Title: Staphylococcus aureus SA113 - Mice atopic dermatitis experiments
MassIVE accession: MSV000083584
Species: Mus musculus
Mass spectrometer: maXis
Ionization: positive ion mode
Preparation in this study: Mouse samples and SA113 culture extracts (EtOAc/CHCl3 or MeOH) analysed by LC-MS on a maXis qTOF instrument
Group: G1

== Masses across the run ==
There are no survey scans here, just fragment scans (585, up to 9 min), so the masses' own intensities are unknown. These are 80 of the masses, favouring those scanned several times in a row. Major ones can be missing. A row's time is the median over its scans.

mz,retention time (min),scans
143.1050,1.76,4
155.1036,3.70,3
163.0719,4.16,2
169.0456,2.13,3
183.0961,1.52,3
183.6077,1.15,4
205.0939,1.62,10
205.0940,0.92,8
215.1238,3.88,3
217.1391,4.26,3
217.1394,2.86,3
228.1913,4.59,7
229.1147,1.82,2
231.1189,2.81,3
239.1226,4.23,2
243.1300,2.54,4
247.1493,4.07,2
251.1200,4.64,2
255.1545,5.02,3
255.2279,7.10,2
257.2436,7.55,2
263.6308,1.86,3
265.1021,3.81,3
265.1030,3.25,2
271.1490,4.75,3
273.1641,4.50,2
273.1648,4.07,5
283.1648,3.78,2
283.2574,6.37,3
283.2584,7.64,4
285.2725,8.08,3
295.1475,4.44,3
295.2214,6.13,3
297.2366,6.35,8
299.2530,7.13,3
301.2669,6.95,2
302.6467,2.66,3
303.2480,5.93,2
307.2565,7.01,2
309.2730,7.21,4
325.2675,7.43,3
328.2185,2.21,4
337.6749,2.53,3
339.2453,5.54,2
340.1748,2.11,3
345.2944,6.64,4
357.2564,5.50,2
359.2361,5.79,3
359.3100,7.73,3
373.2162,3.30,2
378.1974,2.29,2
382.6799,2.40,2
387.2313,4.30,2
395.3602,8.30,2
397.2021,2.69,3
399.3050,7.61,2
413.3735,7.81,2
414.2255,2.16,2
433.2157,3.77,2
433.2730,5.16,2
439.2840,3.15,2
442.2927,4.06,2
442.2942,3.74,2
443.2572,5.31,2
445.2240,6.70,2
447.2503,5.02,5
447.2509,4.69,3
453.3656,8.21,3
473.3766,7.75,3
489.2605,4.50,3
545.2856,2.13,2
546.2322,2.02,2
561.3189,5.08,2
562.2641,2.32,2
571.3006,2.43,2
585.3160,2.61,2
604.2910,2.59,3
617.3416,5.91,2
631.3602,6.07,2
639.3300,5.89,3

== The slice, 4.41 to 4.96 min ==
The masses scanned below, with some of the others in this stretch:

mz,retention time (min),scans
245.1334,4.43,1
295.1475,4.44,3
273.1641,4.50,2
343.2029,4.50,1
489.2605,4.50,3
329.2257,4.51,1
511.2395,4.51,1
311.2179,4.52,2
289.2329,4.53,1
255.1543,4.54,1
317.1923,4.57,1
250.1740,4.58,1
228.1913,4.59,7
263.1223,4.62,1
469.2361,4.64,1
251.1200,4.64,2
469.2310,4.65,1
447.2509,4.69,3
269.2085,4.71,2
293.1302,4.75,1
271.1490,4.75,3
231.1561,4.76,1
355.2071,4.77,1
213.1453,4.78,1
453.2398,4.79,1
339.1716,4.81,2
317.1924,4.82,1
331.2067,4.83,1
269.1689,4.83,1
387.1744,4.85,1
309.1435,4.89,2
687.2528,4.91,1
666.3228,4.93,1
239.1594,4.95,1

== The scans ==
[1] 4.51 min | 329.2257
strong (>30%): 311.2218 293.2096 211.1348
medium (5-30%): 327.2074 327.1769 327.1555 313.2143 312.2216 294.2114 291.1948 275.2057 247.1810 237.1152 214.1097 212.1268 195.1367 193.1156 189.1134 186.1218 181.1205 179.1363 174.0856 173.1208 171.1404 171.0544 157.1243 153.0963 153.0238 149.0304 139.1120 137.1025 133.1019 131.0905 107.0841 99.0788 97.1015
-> Mass differences fit 2 H2O to 293.2096. By mass alone: 157.1243 C9H17O2+, 133.1019 C10H13+, 97.1015 C7H13+. No formula scored well. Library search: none.

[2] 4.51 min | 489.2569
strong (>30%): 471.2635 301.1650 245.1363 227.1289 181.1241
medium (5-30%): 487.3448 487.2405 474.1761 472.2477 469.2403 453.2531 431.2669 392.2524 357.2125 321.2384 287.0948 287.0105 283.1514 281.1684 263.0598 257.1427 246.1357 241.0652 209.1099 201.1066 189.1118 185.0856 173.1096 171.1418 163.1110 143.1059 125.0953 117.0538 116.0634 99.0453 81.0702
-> By mass alone: 117.0538 C5H9O3+, 81.0702 C6H9+. No formula scored well. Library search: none.

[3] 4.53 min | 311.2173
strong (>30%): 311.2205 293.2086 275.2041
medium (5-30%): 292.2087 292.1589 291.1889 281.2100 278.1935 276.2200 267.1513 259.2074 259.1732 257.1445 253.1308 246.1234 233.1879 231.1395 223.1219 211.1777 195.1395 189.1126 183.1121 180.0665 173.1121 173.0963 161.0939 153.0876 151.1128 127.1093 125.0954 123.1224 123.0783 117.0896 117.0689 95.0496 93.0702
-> Mass differences fit H2O to 293.2086, CH2O to 281.2100. By mass alone: 93.0702 C7H9+. No formula scored well. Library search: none.

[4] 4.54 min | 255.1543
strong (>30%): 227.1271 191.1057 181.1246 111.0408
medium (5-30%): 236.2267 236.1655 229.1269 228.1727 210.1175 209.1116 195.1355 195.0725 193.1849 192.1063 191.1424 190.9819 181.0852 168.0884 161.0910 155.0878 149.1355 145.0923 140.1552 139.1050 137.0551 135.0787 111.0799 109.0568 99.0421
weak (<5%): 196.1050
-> Mass differences fit C2H4 to 227.1271, C2H4O2 to 195.1355. No formula scored well. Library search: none.

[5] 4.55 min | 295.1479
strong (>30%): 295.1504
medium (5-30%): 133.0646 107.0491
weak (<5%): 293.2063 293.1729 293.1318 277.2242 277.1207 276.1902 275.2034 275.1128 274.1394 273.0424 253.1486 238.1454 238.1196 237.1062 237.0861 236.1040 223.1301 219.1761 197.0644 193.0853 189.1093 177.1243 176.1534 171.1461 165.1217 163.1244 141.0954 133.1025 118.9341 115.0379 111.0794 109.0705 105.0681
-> Tentative formulas, best first: C11H23N2O7+, score 0.08. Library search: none.

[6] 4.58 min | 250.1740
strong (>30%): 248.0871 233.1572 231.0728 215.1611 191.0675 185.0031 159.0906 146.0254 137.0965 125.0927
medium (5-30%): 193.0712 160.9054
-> Composition C13H25NNaO2+; not identified further. Another ion of the same compound would help confirm this.

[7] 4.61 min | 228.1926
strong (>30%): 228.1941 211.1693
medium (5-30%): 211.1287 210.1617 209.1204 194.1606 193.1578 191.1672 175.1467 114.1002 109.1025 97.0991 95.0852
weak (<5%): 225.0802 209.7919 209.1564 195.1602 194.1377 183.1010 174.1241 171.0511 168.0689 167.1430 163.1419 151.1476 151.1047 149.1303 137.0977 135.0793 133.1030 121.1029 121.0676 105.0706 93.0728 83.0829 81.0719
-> [M+H]+ of C13H25NO2; a weak lead is 1-(heptan-2-ylamino)cyclopentane-1-carboxylic acid, CCCCCC(C)NC1(C(=O)O)CCCC1 or something close to it. (p = 0.58).
Ranked candidates for C13H25NO2 [M+H]+: 1-(heptan-2-ylamino)cyclopentane-1-carboxylic acid, CCCCCC(C)NC1(C(=O)O)CCCC1: 43%; something else: 57%
Assigned peaks: m/z 95.0852 C7H11+ loss of C6H15NO2; m/z 105.0706 C8H9+; m/z 109.1025 C8H13+ loss of C5H13NO2; m/z 121.1029 C9H13+; m/z 133.1030 C10H13+; m/z 151.1476 C11H19+ loss of C2H7NO2; m/z 167.1430 C11H19O+ loss of C2H7NO; m/z 175.1467 C13H19+ loss of 2 H2O + NH3; m/z 193.1578 C13H21O+ loss of H2O + NH3; m/z 211.1693 C13H23O2+ loss of NH3; m/z 228.1941 C13H26NO2+ precursor

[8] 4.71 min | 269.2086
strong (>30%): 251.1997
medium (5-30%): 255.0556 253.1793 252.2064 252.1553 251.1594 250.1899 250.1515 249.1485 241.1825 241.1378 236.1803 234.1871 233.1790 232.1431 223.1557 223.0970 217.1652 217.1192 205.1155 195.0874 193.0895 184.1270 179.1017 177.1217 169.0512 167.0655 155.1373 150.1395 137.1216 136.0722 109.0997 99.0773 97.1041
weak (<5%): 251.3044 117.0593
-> Best ion formula, uncertain: C16H29O3+.

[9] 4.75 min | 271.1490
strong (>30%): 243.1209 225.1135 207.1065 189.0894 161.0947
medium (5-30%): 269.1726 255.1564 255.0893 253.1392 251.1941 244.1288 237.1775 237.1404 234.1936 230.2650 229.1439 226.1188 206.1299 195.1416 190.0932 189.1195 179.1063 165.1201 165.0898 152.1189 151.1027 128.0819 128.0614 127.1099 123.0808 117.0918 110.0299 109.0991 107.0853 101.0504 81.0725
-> Mass differences fit C2H4 to 243.1209, C6H10O5 to 109.0991. No formula scored well. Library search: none.

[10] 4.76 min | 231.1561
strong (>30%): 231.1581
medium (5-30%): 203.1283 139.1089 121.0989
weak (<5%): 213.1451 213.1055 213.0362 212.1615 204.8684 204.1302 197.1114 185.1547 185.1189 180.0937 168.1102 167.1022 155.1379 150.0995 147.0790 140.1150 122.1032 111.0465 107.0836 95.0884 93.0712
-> Mass differences fit C2H4 to 203.1283. No formula scored well. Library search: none.

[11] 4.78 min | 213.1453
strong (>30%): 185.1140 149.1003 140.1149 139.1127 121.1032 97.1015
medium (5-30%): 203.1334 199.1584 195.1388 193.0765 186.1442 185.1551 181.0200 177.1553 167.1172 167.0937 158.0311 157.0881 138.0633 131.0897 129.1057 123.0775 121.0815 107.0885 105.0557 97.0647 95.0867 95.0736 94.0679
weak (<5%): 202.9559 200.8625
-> Best ion formula, uncertain: C12H21O3+. Some main peaks are unassigned, so the spectrum may be mixed.

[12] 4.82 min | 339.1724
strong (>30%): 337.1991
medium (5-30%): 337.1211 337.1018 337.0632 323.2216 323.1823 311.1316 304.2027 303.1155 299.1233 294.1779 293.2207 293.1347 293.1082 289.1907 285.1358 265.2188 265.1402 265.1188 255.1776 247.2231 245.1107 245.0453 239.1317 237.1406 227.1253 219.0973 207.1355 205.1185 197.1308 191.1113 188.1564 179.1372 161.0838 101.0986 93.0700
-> Mass differences fit C2H6O to 293.1347, C5H8O4 to 207.1355. No formula scored well. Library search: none.

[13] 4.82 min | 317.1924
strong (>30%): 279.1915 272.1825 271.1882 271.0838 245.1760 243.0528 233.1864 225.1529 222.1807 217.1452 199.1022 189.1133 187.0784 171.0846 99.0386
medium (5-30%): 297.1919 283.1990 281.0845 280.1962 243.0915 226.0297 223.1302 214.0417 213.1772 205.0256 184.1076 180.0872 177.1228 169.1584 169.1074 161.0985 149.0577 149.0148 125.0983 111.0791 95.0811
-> Mass differences fit CH2O2 to 271.1882. No formula scored well. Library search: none.

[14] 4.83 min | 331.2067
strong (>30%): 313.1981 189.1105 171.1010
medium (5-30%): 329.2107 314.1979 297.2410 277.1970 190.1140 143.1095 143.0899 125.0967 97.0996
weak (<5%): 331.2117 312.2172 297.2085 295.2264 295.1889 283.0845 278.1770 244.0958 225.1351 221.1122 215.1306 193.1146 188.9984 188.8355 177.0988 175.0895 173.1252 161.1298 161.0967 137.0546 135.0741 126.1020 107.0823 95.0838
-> Mass differences fit H2O to 313.1981. No formula scored well. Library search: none.

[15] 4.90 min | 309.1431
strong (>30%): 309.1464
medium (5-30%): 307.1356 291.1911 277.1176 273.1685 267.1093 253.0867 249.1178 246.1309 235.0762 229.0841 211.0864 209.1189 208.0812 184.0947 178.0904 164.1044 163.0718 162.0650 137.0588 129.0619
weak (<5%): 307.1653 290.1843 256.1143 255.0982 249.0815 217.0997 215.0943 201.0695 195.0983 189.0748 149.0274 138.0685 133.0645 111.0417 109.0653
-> Mass differences fit CH4O to 277.1176, HCl to 273.1685. No formula scored well. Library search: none.

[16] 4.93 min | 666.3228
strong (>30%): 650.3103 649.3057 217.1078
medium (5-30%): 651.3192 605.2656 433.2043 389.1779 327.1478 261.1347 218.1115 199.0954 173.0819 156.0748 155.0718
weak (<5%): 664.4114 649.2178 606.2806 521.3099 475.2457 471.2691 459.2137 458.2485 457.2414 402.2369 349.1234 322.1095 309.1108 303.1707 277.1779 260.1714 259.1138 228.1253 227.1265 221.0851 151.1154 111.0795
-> Mass differences fit NH3 to 649.3057. Tentative formulas, best first: C37H48NO10+, score 0.22; C30H53NO13P+, score 0.15. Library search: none.

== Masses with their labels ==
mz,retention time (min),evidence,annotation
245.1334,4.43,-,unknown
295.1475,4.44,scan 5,unknown
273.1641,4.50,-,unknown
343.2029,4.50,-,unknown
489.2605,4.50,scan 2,unknown
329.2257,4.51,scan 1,unknown
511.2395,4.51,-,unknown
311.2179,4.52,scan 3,unknown
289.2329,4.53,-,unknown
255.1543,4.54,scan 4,unknown
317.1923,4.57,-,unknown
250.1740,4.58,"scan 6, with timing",probably [M+Na]+ of the molecule that gives 228.1913 (C13H25NO2)
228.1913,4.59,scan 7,"tentatively 1-(heptan-2-ylamino)cyclopentane-1-carboxylic acid or an isomer, C13H25NO2 [M+H]+"
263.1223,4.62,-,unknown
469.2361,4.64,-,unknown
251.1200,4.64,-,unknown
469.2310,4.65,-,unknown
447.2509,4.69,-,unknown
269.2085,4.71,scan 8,tentatively C16H29O3+
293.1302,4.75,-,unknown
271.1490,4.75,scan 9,unknown
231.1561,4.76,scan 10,unknown
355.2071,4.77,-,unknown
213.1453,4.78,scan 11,tentatively C12H21O3+ (the spectrum may be mixed)
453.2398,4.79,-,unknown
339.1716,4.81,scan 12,unknown
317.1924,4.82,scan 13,unknown
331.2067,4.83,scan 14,unknown
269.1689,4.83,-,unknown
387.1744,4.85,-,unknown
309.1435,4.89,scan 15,unknown
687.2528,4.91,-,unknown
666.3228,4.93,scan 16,unknown
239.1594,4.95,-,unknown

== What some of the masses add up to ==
- At 4.59 min, 2 masses probably come from one molecule, tentatively 1-(heptan-2-ylamino)cyclopentane-1-carboxylic acid or an isomer (C13H25NO2): 228.1913 [M+H]+ and 250.1740 [M+Na]+.